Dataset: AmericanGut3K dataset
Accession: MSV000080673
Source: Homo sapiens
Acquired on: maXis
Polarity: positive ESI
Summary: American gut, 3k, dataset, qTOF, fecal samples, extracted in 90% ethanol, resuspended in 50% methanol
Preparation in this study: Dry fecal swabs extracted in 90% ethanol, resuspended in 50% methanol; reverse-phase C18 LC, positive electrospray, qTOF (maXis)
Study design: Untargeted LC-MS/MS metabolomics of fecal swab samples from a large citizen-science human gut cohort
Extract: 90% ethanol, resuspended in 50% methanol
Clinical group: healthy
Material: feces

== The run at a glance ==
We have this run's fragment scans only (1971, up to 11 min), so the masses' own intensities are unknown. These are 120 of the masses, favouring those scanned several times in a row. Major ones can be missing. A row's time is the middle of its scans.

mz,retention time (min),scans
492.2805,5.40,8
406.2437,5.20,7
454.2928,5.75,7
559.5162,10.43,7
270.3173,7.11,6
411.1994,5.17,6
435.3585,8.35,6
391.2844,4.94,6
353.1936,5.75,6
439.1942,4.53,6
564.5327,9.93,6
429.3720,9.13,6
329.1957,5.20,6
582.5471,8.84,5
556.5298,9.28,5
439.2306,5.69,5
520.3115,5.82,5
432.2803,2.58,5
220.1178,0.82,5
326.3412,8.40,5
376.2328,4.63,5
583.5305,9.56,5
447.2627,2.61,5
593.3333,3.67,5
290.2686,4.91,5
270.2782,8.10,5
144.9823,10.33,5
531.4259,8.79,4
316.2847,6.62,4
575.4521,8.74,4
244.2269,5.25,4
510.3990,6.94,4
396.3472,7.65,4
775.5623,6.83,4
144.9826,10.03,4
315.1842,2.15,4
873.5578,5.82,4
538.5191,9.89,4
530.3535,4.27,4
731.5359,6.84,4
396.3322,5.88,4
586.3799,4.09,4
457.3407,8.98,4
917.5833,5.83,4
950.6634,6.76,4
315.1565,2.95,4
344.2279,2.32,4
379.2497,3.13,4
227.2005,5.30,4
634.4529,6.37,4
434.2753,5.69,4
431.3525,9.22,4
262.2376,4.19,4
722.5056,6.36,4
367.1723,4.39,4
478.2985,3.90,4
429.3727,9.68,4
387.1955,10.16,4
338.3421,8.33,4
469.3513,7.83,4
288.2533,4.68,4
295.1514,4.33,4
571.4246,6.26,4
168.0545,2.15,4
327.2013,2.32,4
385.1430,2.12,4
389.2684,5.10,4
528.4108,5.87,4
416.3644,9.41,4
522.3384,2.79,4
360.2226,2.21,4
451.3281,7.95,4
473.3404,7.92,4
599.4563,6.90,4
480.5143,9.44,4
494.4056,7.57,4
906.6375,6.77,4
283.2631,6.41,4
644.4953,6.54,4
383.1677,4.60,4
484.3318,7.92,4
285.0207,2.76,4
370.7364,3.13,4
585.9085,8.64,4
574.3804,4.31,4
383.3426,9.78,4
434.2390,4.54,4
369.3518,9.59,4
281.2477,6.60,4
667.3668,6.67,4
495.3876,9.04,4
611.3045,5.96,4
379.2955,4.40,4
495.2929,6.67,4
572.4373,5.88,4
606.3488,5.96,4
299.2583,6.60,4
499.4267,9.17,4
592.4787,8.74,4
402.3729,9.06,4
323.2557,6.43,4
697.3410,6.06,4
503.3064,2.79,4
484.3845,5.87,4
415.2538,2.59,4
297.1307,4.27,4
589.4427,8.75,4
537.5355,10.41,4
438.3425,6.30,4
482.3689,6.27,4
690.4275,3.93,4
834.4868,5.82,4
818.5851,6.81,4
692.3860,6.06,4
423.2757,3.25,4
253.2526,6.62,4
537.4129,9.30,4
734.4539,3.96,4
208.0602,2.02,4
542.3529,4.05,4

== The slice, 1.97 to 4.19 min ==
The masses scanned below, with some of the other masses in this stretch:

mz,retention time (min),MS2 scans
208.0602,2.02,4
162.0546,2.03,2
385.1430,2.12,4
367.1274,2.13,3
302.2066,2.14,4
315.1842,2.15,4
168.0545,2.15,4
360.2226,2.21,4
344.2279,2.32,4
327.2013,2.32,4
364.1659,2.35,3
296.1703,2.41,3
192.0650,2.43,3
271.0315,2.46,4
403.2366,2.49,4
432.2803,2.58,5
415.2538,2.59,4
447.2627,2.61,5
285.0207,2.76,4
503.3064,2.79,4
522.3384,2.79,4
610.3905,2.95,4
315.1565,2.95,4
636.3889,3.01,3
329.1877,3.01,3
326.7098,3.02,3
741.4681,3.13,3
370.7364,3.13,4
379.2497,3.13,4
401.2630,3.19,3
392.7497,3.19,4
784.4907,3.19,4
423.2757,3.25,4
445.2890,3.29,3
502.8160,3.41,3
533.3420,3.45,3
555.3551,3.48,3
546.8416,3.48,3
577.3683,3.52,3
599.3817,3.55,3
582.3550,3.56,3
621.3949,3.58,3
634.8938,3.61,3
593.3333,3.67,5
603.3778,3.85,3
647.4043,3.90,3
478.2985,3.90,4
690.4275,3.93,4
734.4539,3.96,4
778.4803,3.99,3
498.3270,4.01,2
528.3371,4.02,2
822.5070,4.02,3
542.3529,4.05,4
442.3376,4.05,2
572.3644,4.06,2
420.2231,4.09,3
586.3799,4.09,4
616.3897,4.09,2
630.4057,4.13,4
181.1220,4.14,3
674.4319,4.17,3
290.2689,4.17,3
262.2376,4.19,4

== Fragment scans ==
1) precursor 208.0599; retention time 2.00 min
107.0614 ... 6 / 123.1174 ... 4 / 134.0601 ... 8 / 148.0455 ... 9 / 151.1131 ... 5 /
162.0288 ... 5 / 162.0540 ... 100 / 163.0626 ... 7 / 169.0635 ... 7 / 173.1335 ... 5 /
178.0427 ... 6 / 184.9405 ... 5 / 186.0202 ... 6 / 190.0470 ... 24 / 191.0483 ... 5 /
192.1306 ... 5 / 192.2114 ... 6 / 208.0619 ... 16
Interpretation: Likely formula C10H9NO4 ([M+H]+, ion C10H10NO4+). A better scan would help confirm this. Confidence 0.92.
Peaks: m/z 208.0619 C10H10NO4+ precursor | m/z 162.0540 C9H8NO2+ (CH2O2 lost) | m/z 134.0601 C8H8NO+ (C2H2O3 lost)

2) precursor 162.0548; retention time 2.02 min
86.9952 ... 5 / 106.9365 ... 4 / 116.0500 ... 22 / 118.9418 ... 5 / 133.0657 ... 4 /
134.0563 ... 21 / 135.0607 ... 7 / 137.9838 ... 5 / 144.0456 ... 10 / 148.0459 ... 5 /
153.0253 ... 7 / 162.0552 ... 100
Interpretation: Composition C9H8NO2+; not identified further. May be an in-source fragment.

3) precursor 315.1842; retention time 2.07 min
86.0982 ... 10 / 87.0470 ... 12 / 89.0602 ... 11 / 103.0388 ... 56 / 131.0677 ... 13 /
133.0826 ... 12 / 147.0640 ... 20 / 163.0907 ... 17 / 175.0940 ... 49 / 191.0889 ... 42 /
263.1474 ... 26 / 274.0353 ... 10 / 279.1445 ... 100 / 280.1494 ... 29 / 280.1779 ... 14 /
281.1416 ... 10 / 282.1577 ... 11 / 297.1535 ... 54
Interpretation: By mass alone: 103.0388 C4H7O3+, 89.0602 C4H9O2+. No formula scored well. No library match.

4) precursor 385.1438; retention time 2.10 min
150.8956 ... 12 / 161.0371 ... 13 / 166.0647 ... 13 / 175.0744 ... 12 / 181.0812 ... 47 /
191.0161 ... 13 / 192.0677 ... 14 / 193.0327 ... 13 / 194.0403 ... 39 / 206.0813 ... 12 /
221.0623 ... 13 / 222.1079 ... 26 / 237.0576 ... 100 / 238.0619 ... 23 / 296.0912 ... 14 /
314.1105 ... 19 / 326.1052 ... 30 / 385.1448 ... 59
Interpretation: Best ion formula, uncertain: C17H25N2O6S+. A better scan would help confirm this. Confidence 0.70.
Peaks: m/z 385.1448 C17H25N2O6S+ precursor | m/z 326.1052 C15H20NO5S+ (C2H5NO lost) | m/z 237.0576 C12H13O3S+ | m/z 221.0623 C12H13O2S+ | m/z 206.0813 C11H12NO3+ | m/z 194.0403 C10H10O2S+• | m/z 191.0161 C10H7O2S+ | m/z 181.0812 C5H13N2O5+ | m/z 175.0744 C11H11O2+ | m/z 166.0647 C12H8N+ | m/z 161.0371 C5H9N2O2S+

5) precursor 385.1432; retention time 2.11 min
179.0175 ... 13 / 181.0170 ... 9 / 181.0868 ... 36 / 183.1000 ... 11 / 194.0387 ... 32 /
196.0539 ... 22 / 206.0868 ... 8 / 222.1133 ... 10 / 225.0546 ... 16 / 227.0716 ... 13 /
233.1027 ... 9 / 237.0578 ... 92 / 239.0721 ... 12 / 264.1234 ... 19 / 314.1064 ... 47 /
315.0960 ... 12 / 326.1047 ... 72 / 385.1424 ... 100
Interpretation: Best ion formula, uncertain: C17H25N2O6S+. Confidence 0.72.
Peaks: m/z 385.1424 C17H25N2O6S+ precursor | m/z 326.1047 C15H20NO5S+ (C2H5NO lost) | m/z 314.1064 C14H20NO5S+ (C3H5NO lost) | m/z 264.1234 C14H18NO4+ | m/z 239.0721 C12H15O3S+ | m/z 237.0578 C12H13O3S+ | m/z 233.1027 C10H17O6+ | m/z 222.1133 C12H16NO3+ | m/z 196.0539 C10H12O2S+• | m/z 194.0387 C10H10O2S+• | m/z 183.1000 C10H15O3+ | m/z 181.0170 C5H9O5S+

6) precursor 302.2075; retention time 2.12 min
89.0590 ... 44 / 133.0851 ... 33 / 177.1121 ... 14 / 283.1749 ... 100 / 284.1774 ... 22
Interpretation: Reads as magnesium adduct ion (MgC16H31O2Na+). Confidence 0.53.

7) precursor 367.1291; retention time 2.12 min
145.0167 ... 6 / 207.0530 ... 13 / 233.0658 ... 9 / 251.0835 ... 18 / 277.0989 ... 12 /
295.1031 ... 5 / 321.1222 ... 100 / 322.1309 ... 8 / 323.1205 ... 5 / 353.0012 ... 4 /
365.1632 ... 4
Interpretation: Likely formula C20H18N2O5 ([M+H]+, ion C20H19N2O5+). A better scan would help confirm this. Confidence 0.75.
Peaks: m/z 321.1222 C19H17N2O3+ (CH2O2 lost) | m/z 207.0530 C10H9NO4+•

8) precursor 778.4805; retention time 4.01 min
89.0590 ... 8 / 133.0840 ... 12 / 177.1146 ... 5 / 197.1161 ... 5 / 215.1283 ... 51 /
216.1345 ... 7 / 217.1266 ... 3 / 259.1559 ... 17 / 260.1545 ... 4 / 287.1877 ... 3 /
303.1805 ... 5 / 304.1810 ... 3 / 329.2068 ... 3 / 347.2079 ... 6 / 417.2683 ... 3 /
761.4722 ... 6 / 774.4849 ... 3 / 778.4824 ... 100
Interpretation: Composition C35H72NO17+; not identified further. A better scan would help confirm this. Confidence 0.96.
Peaks: m/z 778.4824 C35H72NO17+ precursor | m/z 303.1805 C15H27O6+ | m/z 259.1559 C16H21NO2+• | m/z 215.1283 C11H19O4+ | m/z 197.1161 C11H17O3+ | m/z 89.0590 C4H9O2+

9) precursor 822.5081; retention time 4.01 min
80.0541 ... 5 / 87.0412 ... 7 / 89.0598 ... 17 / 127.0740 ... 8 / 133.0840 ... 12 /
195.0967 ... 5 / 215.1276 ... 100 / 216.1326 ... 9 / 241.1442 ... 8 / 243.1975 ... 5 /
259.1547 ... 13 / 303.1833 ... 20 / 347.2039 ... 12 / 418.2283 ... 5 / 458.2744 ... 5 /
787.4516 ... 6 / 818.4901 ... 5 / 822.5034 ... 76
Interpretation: Composition C37H76NO18+; not identified further. A better scan would help confirm this. Confidence 0.91.
Peaks: m/z 822.5034 C37H76NO18+ precursor | m/z 418.2283 C16H36NO11+ | m/z 347.2039 C17H31O7+ | m/z 303.1833 C18H25NO3+• | m/z 259.1547 C13H23O5+ | m/z 241.1442 C13H21O4+ | m/z 215.1276 C11H19O4+ | m/z 89.0598 C4H9O2+

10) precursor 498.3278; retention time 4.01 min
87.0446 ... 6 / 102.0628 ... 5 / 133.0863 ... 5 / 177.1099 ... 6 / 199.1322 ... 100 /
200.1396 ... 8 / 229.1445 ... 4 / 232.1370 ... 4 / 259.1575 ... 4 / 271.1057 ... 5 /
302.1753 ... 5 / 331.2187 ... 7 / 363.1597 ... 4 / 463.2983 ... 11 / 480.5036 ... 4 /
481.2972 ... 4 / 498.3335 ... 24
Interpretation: Best ion formula, uncertain: C23H48NO10+. A better scan would help confirm this. Confidence 0.76.
Peaks: m/z 481.2972 C23H45O10+ (NH3 lost) | m/z 199.1322 C11H19O3+ | m/z 87.0446 C4H7O2+

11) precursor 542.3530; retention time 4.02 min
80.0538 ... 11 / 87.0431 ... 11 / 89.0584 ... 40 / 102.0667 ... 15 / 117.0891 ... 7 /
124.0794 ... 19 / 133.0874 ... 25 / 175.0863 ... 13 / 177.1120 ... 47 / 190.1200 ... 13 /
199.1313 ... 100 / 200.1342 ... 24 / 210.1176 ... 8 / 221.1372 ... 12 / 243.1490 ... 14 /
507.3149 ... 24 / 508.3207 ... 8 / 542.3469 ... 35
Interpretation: Best ion formula, uncertain: C25H52NO11+. A better scan would help confirm this. Confidence 0.81.
Peaks: m/z 542.3469 C25H52NO11+ precursor | m/z 507.3149 C25H47O10+ (H2O + NH3 lost) | m/z 221.1372 C10H21O5+ | m/z 199.1313 C11H19O3+ | m/z 87.0431 C4H7O2+

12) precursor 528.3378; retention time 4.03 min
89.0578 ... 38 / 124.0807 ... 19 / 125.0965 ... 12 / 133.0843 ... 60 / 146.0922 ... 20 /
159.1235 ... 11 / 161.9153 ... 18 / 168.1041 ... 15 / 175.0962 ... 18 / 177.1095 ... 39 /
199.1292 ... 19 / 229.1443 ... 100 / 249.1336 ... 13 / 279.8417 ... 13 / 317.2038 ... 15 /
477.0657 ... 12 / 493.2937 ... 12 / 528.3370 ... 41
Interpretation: Best ion formula, uncertain: C24H50NO11+. Much of the strong signal is not assigned to this ion.

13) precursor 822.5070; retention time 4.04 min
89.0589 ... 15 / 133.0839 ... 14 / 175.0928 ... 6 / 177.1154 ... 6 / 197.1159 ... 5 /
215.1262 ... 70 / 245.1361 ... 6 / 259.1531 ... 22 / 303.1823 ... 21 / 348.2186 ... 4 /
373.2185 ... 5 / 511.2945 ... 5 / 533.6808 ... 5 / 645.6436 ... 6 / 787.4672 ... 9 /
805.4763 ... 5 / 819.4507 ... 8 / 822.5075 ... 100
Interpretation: Composition C37H76NO18+; not identified further. A better scan would help confirm this. Confidence 0.91.
Peaks: m/z 822.5075 C37H76NO18+ precursor | m/z 805.4763 C37H73O18+ (NH3 lost) | m/z 787.4672 C37H71O17+ (H2O + NH3 lost) | m/z 303.1823 C18H25NO3+• | m/z 259.1531 C13H23O5+ | m/z 215.1262 C11H19O4+ | m/z 197.1159 C11H17O3+ | m/z 89.0589 C4H9O2+

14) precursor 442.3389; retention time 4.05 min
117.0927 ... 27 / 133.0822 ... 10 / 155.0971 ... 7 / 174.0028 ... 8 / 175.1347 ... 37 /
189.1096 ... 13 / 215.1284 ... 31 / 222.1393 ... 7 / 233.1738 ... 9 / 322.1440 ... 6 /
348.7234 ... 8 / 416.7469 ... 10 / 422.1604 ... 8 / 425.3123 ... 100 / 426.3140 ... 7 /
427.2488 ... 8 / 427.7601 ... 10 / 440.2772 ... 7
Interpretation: Best ion formula, uncertain: C21H48NO8+. A better scan would help confirm this. Confidence 0.69.
Peaks: m/z 425.3123 C21H45O8+ (NH3 lost) | m/z 233.1738 C12H25O4+ | m/z 215.1284 C11H19O4+ | m/z 175.1347 C12H17N+•

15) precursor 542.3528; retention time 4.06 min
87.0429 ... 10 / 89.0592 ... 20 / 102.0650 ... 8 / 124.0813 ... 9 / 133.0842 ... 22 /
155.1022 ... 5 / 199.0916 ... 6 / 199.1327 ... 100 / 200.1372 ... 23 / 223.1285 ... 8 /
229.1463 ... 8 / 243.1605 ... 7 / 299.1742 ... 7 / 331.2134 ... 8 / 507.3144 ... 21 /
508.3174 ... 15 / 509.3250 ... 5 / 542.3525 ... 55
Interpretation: Best ion formula, uncertain: C25H52NO11+. A better scan would help confirm this. Confidence 0.81.
Peaks: m/z 542.3525 C25H52NO11+ precursor | m/z 507.3144 C25H47O10+ (H2O + NH3 lost) | m/z 199.1327 C11H19O3+ | m/z 89.0592 C4H9O2+ | m/z 87.0429 C4H7O2+

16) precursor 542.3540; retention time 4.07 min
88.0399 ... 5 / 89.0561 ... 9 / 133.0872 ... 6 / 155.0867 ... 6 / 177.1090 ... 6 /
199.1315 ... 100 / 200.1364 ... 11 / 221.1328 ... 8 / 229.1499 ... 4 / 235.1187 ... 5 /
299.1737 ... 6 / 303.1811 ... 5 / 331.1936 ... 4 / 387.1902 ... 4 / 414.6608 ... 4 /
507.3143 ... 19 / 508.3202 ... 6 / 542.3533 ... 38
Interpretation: Best ion formula, uncertain: C25H52NO11+. A better scan would help confirm this. Confidence 0.81.
Peaks: m/z 542.3533 C25H52NO11+ precursor | m/z 507.3143 C25H47O10+ (H2O + NH3 lost) | m/z 221.1328 C17H17+ | m/z 199.1315 C11H19O3+

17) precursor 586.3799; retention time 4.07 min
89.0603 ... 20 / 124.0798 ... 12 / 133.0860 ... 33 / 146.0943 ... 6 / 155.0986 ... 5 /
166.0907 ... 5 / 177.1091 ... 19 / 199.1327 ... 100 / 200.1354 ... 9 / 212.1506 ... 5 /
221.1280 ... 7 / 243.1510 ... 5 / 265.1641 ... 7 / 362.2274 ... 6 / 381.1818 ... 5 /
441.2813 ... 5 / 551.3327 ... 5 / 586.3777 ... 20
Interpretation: Likely formula C27H52O12 ([M+NH4]+, ion C27H56NO12+). A better scan would help confirm this. Confidence 0.74.
Peaks: m/z 586.3777 C27H56NO12+ precursor | m/z 441.2813 C24H41O7+ | m/z 265.1641 C12H25O6+ | m/z 199.1327 C11H19O3+ | m/z 89.0603 C4H9O2+

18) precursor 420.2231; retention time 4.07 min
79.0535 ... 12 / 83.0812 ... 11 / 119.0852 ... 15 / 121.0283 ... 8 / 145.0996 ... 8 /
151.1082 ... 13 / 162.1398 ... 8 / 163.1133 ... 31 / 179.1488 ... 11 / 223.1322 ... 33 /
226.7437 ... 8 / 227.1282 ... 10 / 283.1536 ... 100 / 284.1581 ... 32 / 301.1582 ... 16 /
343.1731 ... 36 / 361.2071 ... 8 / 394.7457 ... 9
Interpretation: Likely formula C19H30O9 ([M+NH4]+, ion C19H34NO9+). A better scan would help confirm this. Confidence 0.76.
Peaks: m/z 343.1731 C17H27O7+ (C2H7NO2 lost) | m/z 283.1536 C15H23O5+ | m/z 227.1282 C12H19O4+ | m/z 223.1322 C13H19O3+ | m/z 121.0283 C7H5O2+ | m/z 119.0852 C9H11+ | m/z 79.0535 C6H7+

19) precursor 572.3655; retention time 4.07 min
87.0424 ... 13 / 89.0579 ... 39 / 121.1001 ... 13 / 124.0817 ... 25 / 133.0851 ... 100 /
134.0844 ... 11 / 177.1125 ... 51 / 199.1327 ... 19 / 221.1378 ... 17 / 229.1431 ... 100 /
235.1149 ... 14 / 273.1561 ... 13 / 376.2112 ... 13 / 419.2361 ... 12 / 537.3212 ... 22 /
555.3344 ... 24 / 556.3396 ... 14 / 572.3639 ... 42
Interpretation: Best ion formula, uncertain: C26H54NO12+. A better scan would help confirm this. Confidence 0.76.
Peaks: m/z 572.3639 C26H54NO12+ precursor | m/z 555.3344 C26H51O12+ (NH3 lost) | m/z 229.1431 C12H21O4+ | m/z 221.1378 C10H21O5+ | m/z 199.1327 C11H19O3+ | m/z 121.1001 C9H13+

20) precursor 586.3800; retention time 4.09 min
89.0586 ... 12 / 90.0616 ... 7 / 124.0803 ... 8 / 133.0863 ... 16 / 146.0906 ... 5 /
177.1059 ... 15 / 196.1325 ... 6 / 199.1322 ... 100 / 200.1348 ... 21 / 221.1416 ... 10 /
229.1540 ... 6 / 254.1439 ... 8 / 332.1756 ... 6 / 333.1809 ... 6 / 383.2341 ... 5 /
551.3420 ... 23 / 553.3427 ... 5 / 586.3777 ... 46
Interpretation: Likely formula C27H52O12 ([M+NH4]+, ion C27H56NO12+). A better scan would help confirm this. Confidence 0.75.
Peaks: m/z 586.3777 C27H56NO12+ precursor | m/z 551.3420 C27H51O11+ (H2O + NH3 lost) | m/z 199.1322 C11H19O3+ | m/z 196.1325 C11H18NO2+ | m/z 89.0586 C4H9O2+

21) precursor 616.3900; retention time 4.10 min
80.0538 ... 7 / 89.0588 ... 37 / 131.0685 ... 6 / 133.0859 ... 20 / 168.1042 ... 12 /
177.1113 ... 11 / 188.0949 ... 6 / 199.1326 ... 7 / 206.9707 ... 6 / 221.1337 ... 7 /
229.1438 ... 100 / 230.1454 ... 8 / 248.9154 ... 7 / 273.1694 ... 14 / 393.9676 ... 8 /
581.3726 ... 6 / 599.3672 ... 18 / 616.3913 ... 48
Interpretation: Likely formula C28H54O13 ([M+NH4]+, ion C28H58NO13+). A better scan would help confirm this. Confidence 0.75.
Peaks: m/z 616.3913 C28H58NO13+ precursor | m/z 273.1694 C14H25O5+ | m/z 229.1438 C12H21O4+ | m/z 199.1326 C11H19O3+ | m/z 89.0588 C4H9O2+

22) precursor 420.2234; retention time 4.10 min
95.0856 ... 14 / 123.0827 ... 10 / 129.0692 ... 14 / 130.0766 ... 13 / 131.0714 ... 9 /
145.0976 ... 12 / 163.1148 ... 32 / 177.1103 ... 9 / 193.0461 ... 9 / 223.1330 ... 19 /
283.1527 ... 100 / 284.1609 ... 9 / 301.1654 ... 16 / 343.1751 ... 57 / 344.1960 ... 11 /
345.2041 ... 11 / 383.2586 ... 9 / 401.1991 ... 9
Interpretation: Likely formula C19H30O9 ([M+NH4]+, ion C19H34NO9+). A better scan would help confirm this. Confidence 0.75.
Peaks: m/z 343.1751 C17H27O7+ (C2H7NO2 lost) | m/z 301.1654 C15H25O6+ | m/z 283.1527 C15H23O5+ | m/z 223.1330 C13H19O3+ | m/z 130.0766 C10H10+• | m/z 129.0692 C10H9+ | m/z 95.0856 C7H11+

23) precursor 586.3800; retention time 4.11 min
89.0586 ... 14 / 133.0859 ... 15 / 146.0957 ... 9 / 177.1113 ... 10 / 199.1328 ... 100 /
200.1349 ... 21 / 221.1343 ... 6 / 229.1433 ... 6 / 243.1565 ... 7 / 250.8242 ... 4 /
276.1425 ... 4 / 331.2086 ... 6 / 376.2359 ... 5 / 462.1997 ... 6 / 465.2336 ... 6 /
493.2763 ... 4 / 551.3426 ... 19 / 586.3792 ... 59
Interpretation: Likely formula C27H52O12 ([M+NH4]+, ion C27H56NO12+). A better scan would help confirm this. Confidence 0.74.
Peaks: m/z 586.3792 C27H56NO12+ precursor | m/z 551.3426 C27H51O11+ (H2O + NH3 lost) | m/z 276.1425 C12H22NO6+ | m/z 229.1433 C12H21O4+ | m/z 199.1328 C11H19O3+ | m/z 89.0586 C4H9O2+

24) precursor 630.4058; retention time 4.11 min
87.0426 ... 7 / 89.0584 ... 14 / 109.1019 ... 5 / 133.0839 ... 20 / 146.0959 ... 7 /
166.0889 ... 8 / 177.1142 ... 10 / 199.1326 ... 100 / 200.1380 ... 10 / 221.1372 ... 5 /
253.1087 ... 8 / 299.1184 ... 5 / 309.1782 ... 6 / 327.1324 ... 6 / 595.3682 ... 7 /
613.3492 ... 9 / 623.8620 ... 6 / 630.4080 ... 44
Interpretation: Likely formula C29H56O13 ([M+NH4]+, ion C29H60NO13+). A better scan would help confirm this. Confidence 0.78.
Peaks: m/z 630.4080 C29H60NO13+ precursor | m/z 595.3682 C29H55O12+ (H2O + NH3 lost) | m/z 221.1372 C10H21O5+ | m/z 199.1326 C11H19O3+ | m/z 109.1019 C8H13+

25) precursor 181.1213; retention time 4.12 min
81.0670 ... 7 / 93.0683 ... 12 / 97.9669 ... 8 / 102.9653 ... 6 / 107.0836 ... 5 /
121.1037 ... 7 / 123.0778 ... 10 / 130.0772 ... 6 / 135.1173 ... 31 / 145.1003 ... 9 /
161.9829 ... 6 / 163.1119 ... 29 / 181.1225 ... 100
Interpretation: Likely formula C11H16O2 ([M+H]+, ion C11H17O2+). Confidence 0.87.
Possible structures for C11H16O2 [M+H]+ (probability): Dihydroactinidiolide, CC1(C)CCCC2(C)OC(=O)C=C12: 0.43 | 5-(but-3-en-1-yl)-3-propylfuran-2(5H)-one, C=CCCC1C=C(CCC)C(=O)O1: 0.12 | 4,7-dimethyl-3,4,4a,7,8,8a-hexahydroisochromen-1-one, CC1C=CC2C(C)COC(=O)C2C1: 0.03 | not listed: 0.42
Peaks: m/z 181.1225 C11H17O2+ precursor | m/z 163.1119 C11H15O+ (H2O lost) | m/z 145.1003 C11H13+ (2 H2O lost) | m/z 135.1173 C10H15+ (CH2O2 lost) | m/z 130.0772 C10H10+•

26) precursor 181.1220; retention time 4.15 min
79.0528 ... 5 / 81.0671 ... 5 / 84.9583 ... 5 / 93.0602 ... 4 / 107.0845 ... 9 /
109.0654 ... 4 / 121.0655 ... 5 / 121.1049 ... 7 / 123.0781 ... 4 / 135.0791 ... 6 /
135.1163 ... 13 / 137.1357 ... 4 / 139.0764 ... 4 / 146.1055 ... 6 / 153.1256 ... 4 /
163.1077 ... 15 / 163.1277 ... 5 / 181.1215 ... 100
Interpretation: Likely formula C11H16O2 ([M+H]+, ion C11H17O2+).

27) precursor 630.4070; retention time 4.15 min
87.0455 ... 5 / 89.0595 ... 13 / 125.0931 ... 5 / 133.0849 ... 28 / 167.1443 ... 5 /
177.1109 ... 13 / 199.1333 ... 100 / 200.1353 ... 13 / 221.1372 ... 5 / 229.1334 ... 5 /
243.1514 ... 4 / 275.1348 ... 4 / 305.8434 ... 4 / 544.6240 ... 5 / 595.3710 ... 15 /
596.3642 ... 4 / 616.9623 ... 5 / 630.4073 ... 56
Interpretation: Likely formula C29H56O13 ([M+NH4]+, ion C29H60NO13+). Confidence 0.79.
Peaks: m/z 630.4073 C29H60NO13+ precursor | m/z 596.3642 C28H54NO12+ | m/z 595.3710 C29H55O12+ (H2O + NH3 lost) | m/z 221.1372 C10H21O5+ | m/z 199.1333 C11H19O3+ | m/z 89.0595 C4H9O2+

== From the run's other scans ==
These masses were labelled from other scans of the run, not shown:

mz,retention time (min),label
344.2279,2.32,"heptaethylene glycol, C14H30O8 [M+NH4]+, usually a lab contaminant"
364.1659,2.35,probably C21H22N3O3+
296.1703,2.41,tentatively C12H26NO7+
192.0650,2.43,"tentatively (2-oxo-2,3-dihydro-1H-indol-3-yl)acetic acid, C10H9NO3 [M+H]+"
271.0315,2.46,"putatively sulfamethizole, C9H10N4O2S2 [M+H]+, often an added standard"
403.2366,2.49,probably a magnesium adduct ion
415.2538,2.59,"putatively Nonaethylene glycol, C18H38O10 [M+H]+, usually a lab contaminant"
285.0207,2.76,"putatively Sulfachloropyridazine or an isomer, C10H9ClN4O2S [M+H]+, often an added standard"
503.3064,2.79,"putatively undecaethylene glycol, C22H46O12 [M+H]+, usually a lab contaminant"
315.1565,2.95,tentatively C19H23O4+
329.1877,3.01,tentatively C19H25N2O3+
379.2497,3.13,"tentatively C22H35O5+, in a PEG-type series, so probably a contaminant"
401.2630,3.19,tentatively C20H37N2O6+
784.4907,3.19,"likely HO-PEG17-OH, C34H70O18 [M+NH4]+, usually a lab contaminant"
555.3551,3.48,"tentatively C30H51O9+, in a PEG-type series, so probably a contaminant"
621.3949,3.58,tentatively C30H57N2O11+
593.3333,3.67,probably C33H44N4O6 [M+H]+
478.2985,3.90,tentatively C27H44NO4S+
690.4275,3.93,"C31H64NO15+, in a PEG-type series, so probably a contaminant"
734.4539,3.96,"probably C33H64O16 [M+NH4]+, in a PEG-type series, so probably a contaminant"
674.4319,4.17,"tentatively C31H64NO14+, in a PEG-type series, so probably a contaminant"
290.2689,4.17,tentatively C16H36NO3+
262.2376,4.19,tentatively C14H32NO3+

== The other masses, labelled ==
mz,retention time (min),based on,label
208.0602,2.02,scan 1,probably C10H9NO4 [M+H]+
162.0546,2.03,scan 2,probably C9H8NO2+
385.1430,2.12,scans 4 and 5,tentatively C17H25N2O6S+
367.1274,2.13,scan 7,probably C20H18N2O5 [M+H]+
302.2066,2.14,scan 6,probably a magnesium adduct ion
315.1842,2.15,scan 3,not assigned
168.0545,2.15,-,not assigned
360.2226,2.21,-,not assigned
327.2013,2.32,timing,"probably [M+H]+ of the molecule that gives 344.2279 (heptaethylene glycol), usually a lab contaminant"
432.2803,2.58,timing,"probably [M+NH4]+ of the molecule that gives 415.2538 (putatively Nonaethylene glycol), usually a lab contaminant"
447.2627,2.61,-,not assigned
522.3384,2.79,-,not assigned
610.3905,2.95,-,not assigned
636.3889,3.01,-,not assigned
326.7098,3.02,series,"probably an ethoxylated polymer, one of a series with steps of C2H4O"
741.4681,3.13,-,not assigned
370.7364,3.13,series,"probably an ethoxylated polymer, one of a series with steps of C2H4O"
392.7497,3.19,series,"probably an ethoxylated polymer, one of a series with steps of C2H4O"
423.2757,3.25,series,"probably an ethoxylated polymer, one of a series with steps of C2H4O"
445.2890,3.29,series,"probably an ethoxylated polymer, one of a series with steps of C2H4O"
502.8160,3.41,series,"probably an ethoxylated polymer, one of a series with steps of C2H4O"
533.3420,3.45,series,"probably an ethoxylated polymer, one of a series with steps of C2H4O"
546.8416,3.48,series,"probably an ethoxylated polymer, one of a series with steps of C2H4O"
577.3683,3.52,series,"probably an ethoxylated polymer, one of a series with steps of C2H4O"
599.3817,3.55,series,"probably an ethoxylated polymer, one of a series with steps of C2H4O"
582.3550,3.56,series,"probably an ethoxylated polymer, one of a series with steps of C2H4O"
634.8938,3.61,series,"probably an ethoxylated polymer, one of a series with steps of C2H4O"
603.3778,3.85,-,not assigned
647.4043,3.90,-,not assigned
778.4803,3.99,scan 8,"probably C35H72NO17+, in a PEG-type series, so probably a contaminant"
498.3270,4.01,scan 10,"tentatively C23H48NO10+, in a PEG-type series, so probably a contaminant"
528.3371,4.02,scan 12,"tentatively C24H50NO11+ (the spectrum may be mixed), in a PEG-type series, so probably a contaminant"
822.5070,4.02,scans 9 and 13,"probably C37H76NO18+, in a PEG-type series, so probably a contaminant"
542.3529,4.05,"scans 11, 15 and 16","tentatively C25H52NO11+, in a PEG-type series, so probably a contaminant"
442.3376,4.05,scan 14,tentatively C21H48NO8+
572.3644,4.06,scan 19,"tentatively C26H54NO12+, in a PEG-type series, so probably a contaminant"
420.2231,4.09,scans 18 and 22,probably C19H30O9 [M+NH4]+
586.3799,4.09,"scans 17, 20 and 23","probably C27H52O12 [M+NH4]+, in a PEG-type series, so probably a contaminant"
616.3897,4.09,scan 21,"probably C28H54O13 [M+NH4]+, in a PEG-type series, so probably a contaminant"
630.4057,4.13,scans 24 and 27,"probably C29H56O13 [M+NH4]+, in a PEG-type series, so probably a contaminant"
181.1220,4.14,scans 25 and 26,probably C11H16O2 [M+H]+

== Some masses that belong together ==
- At 2.32 min, 2 masses probably come from one molecule, heptaethylene glycol (C14H30O8), usually a lab contaminant: 344.2279 [M+NH4]+ and 327.2013 [M+H]+.
- At 2.59 min, 2 masses probably come from one molecule, putatively Nonaethylene glycol (C18H38O10), usually a lab contaminant: 415.2538 [M+H]+ and 432.2803 [M+NH4]+.